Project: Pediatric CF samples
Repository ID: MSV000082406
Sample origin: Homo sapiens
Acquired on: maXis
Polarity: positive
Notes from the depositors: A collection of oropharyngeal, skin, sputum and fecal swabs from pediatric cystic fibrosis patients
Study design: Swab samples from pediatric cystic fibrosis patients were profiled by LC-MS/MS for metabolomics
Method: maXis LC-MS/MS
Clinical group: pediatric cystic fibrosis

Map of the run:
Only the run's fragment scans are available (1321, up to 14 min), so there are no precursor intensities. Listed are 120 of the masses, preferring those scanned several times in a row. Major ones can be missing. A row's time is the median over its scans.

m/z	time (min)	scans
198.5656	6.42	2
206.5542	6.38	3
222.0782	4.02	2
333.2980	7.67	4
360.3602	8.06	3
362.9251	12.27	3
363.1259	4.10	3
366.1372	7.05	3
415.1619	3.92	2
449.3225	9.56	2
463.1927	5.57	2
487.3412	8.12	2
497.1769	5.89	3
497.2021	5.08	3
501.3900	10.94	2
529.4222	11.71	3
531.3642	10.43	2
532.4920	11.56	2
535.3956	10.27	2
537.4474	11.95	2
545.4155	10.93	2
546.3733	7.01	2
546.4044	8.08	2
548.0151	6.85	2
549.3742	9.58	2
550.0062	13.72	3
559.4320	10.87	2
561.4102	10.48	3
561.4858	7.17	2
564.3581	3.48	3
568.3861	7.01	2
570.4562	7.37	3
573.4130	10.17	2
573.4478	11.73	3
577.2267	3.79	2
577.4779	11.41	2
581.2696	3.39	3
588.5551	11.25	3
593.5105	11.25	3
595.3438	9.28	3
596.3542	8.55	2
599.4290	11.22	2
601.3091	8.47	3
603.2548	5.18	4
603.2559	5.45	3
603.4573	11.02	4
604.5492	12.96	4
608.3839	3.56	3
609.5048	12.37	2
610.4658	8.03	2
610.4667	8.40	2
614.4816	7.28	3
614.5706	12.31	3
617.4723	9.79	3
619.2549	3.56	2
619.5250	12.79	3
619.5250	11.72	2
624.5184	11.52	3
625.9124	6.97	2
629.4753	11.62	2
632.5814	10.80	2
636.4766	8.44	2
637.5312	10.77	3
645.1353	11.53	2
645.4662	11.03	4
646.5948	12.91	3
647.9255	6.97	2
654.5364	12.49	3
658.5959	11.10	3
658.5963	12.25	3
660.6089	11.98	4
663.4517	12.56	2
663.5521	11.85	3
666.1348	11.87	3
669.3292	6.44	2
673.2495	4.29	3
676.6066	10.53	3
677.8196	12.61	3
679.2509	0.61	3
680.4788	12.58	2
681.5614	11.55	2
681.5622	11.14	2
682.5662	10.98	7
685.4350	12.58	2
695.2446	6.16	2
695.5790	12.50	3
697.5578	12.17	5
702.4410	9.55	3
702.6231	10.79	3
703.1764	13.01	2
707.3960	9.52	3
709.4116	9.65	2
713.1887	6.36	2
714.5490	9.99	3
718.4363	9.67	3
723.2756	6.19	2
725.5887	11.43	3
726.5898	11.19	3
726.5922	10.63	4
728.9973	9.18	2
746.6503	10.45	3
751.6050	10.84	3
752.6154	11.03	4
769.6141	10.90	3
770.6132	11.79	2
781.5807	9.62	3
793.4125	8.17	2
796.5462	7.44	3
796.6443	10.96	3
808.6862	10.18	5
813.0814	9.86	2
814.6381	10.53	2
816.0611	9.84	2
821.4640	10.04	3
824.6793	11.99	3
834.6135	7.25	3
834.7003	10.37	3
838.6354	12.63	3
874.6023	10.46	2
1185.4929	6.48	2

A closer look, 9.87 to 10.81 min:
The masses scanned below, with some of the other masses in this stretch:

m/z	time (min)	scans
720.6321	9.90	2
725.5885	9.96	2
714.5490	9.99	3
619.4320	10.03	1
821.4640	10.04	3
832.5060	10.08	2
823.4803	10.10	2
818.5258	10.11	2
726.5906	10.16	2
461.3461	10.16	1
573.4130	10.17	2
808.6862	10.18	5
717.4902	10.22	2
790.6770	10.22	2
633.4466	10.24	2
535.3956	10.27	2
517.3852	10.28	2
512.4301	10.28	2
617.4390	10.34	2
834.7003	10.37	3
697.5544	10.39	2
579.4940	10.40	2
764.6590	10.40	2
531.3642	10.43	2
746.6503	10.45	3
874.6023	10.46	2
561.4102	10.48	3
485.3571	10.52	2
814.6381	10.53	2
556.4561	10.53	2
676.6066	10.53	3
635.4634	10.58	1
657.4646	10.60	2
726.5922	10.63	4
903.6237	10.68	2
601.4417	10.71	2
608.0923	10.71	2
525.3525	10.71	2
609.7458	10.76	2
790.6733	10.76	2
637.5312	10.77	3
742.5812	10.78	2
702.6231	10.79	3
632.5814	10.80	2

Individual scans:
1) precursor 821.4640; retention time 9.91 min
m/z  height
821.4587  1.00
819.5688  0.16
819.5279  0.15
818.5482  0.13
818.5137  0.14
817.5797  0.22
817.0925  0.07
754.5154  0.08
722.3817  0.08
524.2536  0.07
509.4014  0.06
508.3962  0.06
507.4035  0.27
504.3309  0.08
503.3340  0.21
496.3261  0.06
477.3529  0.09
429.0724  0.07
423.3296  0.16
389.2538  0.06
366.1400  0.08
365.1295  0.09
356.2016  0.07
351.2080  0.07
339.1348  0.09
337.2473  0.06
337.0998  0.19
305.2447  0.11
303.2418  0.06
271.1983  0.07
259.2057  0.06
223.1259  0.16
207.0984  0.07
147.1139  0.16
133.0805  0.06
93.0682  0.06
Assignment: Ion formula probably C42H70NaO14+.
Peak assignments:
- 207.0984 C10H16NaO3+
- 259.2057 C18H27O+
- 305.2447 C18H34NaO2+
- 366.1400 C29H18+•
- 389.2538 C20H37O7+
- 423.3296 C22H47O7+
- 477.3529 C27H50NaO5+
- 507.4035 C31H55O5+
- 509.4014 C27H57O8+
- 722.3817 C36H59NaO13+•
- 821.4587 C42H70NaO14+ precursor

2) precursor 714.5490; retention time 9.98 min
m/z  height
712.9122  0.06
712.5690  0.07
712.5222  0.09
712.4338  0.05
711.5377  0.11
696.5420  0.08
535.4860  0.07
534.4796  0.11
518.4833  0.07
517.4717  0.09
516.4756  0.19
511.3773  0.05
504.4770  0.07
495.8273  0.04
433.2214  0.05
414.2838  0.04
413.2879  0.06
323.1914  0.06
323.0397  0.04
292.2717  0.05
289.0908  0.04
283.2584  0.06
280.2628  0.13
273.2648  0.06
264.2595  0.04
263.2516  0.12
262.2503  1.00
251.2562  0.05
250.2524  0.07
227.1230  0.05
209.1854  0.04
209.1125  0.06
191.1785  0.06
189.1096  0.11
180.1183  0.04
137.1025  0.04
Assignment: Ion formula C40H76NO9+; adduct and structure open.

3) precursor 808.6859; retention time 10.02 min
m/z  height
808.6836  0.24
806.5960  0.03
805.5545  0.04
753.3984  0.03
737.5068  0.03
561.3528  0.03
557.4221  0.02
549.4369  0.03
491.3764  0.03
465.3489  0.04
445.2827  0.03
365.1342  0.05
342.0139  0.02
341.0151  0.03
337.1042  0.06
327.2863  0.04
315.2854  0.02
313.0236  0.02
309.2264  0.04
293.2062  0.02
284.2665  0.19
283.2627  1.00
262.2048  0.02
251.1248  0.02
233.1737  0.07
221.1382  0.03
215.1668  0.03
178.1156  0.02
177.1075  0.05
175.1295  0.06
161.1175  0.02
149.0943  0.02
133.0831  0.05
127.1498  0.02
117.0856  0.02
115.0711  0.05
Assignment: Tentatively CCCCCCCCCCCCCCCC(=O)OCCOCCOCCOCCOCCOCCOCCOCCOCCCCCCCCCCCCC or a related isomer (C45H90O10, [M+NH4]+). A better scan would help confirm this.
Peak assignments:
- 233.1737 C12H25O4+
- 283.2627 C18H35O2+
- 808.6836 C45H94NO10+ precursor

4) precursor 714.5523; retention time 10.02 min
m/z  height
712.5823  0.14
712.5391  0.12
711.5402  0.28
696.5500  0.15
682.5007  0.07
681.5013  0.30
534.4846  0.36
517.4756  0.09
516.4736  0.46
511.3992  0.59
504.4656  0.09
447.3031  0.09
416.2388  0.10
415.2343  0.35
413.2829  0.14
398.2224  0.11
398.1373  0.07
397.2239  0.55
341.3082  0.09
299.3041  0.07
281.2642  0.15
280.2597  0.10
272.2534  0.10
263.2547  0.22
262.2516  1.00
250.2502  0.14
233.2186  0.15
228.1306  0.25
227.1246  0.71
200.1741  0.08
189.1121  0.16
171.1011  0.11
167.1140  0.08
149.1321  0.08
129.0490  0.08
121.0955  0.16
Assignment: Ion formula C40H76NO9+; adduct and structure open. A better scan would help confirm this.

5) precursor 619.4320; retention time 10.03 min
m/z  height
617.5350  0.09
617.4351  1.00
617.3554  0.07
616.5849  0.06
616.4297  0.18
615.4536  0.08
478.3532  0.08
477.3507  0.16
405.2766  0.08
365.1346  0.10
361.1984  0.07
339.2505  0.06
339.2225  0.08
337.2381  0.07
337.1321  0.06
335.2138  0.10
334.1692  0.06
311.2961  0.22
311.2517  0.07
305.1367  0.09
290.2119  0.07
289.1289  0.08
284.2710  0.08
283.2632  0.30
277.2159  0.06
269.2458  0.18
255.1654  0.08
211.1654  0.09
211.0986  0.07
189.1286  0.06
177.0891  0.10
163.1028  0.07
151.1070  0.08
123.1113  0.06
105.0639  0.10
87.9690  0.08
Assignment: Ion formula probably C38H60NaO5+. This ion alone may not settle the call.

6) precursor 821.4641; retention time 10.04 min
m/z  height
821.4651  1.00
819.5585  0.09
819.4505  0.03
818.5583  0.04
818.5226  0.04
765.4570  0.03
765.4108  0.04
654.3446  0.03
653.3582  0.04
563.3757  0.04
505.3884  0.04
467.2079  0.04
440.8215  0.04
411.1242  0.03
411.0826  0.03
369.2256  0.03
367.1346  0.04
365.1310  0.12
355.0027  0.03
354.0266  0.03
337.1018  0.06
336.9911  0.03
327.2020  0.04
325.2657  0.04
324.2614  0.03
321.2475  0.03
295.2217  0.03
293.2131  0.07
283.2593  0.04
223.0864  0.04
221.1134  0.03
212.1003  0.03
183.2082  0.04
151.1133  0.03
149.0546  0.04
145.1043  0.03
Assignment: Ion formula probably C42H70NaO14+. A better scan would help confirm this.

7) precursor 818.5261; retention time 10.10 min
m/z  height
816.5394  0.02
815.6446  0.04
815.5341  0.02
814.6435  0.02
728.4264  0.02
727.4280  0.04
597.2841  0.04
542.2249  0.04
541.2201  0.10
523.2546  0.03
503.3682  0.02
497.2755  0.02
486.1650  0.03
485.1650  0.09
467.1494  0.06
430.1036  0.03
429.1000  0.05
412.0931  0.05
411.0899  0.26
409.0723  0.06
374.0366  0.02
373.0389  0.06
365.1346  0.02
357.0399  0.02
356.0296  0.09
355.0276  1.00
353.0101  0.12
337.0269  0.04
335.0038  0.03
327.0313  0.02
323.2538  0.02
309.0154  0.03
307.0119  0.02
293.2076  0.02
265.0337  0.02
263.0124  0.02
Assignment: Ion formula probably C42H76NO14+. This ion alone may not settle the call.
Peak assignments:
- 355.0276 C14H11O11+
- 373.0389 C14H13O12+
- 411.0899 C18H19O11+
- 429.1000 C18H21O12+

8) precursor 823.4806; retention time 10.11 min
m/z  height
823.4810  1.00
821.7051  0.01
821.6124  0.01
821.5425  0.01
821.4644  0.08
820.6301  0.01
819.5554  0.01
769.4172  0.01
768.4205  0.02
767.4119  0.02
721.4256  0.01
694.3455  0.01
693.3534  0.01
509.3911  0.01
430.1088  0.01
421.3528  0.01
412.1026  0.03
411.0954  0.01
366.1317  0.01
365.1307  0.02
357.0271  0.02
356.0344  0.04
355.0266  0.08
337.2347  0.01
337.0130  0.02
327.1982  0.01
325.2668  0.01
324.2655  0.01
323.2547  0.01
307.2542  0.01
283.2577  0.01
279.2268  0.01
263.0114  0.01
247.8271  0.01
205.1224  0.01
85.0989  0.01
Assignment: Ion formula probably C42H72NaO14+. A better scan would help confirm this.

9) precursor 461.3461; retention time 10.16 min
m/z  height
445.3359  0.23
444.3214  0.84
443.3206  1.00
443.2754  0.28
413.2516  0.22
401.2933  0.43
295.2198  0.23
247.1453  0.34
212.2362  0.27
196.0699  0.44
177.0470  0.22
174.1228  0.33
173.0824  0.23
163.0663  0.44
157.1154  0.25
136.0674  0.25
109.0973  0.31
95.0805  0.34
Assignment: Neutral losses: NH3 to 444.3214. Small ions: 174.1228 C7H16N3O2+.

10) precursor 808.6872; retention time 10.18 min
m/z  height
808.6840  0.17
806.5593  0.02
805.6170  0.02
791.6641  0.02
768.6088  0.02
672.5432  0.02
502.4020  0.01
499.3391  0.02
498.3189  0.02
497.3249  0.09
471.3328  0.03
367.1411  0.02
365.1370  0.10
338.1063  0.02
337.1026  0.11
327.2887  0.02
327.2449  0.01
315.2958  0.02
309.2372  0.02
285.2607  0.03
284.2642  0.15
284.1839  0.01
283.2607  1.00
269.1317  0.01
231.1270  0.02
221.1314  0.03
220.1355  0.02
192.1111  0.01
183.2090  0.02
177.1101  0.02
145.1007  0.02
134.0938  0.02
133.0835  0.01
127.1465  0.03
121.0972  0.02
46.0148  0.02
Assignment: Ion formula probably C45H94NO10+. A better scan would help confirm this.

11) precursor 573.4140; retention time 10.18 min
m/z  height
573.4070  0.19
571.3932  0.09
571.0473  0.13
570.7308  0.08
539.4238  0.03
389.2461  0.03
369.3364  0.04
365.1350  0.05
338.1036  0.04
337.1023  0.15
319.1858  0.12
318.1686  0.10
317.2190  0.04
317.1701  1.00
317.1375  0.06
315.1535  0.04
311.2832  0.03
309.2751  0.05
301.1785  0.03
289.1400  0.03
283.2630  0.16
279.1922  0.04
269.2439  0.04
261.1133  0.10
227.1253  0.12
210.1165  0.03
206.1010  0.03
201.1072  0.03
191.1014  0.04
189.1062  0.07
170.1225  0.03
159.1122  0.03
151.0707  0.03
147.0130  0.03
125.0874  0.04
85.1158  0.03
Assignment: Ion formula probably C35H57O6+. Much of the strong signal is not assigned to this ion.

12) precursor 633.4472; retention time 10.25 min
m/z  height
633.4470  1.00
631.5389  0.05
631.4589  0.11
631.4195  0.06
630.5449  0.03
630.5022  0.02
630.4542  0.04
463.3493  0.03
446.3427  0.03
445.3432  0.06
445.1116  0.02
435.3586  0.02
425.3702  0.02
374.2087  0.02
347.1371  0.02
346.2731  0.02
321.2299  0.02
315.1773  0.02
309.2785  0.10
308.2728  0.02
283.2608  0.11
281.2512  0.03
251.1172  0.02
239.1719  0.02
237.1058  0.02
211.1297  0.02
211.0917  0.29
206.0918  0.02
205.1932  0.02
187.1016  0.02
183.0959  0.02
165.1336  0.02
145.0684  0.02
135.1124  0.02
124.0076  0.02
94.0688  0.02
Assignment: Ion formula probably C39H62NaO5+. This ion alone may not settle the call.

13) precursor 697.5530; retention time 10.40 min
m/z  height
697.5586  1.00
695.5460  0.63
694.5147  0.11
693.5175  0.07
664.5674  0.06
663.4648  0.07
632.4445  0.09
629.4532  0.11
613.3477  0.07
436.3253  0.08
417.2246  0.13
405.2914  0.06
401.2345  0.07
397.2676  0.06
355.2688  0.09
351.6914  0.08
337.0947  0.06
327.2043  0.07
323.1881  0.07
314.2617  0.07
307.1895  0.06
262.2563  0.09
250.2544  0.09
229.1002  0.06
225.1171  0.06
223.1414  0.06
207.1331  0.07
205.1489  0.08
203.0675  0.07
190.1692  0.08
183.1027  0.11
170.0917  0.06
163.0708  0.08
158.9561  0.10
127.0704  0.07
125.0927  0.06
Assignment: Small ions: 170.0917 C7H12N3O2+.

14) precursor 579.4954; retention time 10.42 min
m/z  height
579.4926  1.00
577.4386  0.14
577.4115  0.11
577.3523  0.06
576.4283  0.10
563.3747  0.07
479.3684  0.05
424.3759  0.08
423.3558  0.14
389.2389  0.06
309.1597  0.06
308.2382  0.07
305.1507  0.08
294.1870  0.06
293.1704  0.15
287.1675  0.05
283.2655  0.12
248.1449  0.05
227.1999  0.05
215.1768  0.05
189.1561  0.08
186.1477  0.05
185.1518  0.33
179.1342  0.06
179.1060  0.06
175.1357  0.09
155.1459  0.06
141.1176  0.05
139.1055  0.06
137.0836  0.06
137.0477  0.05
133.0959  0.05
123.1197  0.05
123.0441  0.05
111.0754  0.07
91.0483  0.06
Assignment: Small ions: 133.0959 C5H13N2O2+, 123.0441 C7H7O2+.

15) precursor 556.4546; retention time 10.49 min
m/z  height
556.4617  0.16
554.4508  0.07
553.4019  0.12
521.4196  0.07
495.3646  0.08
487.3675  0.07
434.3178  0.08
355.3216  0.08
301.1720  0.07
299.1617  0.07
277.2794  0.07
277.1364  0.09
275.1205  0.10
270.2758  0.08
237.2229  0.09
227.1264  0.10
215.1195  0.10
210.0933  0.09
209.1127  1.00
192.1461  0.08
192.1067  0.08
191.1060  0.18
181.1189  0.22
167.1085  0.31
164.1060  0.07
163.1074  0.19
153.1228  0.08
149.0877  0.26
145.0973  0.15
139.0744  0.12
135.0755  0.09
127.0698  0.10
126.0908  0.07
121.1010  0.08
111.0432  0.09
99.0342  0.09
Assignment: Small ions: 163.1074 C6H15N2O3+, 121.1010 C9H13+.

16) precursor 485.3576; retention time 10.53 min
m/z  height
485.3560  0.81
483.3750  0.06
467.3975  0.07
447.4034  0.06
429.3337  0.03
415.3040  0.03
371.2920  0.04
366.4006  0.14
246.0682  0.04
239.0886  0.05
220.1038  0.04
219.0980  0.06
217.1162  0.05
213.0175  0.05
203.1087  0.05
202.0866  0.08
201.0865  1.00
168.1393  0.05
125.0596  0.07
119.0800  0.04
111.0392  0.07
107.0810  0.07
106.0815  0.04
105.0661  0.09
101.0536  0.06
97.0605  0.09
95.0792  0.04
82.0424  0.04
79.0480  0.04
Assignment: Ion formula probably C29H50NaO4+. This ion alone may not settle the call. Much of the strong signal is not assigned to this ion.

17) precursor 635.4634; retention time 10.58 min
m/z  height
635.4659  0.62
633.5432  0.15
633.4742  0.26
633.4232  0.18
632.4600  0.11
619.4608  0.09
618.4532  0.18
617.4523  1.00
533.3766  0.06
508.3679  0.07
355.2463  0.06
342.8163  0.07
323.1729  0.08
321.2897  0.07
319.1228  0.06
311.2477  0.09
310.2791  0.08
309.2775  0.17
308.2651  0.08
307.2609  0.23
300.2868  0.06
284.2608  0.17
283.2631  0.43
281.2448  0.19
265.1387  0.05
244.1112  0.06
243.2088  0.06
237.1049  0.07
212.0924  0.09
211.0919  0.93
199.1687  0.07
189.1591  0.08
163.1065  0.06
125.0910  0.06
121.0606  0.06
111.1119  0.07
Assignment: Neutral losses: H2O to 617.4523. Small ions: 163.1065 C6H15N2O3+.

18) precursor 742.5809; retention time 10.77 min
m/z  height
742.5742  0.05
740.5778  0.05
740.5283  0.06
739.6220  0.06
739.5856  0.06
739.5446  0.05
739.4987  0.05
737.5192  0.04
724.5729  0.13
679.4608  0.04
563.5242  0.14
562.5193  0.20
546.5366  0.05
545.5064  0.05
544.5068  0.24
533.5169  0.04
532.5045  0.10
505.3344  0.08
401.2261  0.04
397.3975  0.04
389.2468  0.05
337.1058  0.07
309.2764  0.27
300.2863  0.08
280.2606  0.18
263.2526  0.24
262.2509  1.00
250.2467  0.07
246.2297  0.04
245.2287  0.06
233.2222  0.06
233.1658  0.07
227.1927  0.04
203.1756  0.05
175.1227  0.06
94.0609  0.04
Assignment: C42H80NO9+; most likely C42H79NO9 as [M+H]+. No structure assigned.
Peak assignments:
- 262.2509 C18H32N+
- 309.2764 C20H37O2+
- 389.2468 C27H33O2+
- 505.3344 C26H49O9+
- 532.5045 C35H66NO2+
- 544.5068 C36H66NO2+
- 545.5064 C40H65+
- 562.5193 C36H68NO3+
- 724.5729 C42H78NO8+ (H2O lost)
- 742.5742 C42H80NO9+ precursor

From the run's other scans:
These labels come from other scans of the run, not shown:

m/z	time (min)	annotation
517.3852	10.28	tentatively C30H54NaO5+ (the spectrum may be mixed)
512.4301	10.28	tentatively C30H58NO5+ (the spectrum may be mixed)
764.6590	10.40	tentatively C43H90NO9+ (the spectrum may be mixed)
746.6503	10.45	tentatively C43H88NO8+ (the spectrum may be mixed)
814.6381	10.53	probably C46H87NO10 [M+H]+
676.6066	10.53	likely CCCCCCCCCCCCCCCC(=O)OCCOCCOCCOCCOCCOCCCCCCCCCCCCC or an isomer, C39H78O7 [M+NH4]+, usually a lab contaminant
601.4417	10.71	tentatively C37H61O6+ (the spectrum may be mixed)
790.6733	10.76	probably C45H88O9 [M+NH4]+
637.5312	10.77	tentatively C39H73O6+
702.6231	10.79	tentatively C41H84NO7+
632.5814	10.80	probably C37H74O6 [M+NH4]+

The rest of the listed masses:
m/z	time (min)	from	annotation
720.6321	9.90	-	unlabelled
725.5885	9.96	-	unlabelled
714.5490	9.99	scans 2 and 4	probably C40H76NO9+
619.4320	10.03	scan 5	tentatively C38H60NaO5+
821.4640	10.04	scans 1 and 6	tentatively C42H70NaO14+
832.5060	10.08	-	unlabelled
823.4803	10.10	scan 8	tentatively C42H72NaO14+
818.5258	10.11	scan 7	tentatively C42H76NO14+
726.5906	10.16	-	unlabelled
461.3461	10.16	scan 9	unlabelled
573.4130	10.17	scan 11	tentatively C35H57O6+ (the spectrum may be mixed)
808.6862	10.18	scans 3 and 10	tentatively CCCCCCCCCCCCCCCC(=O)OCCOCCOCCOCCOCCOCCOCCOCCOCCCCCCCCCCCCC or an isomer, C45H90O10 [M+NH4]+, usually a lab contaminant
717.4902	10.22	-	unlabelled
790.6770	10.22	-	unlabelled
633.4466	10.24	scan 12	tentatively C39H62NaO5+
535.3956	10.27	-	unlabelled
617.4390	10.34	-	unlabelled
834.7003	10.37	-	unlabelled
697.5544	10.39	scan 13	unlabelled
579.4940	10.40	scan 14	unlabelled
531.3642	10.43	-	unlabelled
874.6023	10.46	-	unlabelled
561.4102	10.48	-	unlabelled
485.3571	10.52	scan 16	tentatively C29H50NaO4+ (the spectrum may be mixed)
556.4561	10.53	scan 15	unlabelled
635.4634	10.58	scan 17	unlabelled
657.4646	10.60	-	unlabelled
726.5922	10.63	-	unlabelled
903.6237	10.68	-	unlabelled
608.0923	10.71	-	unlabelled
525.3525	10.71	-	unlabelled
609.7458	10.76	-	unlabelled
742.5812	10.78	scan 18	probably C42H79NO9 [M+H]+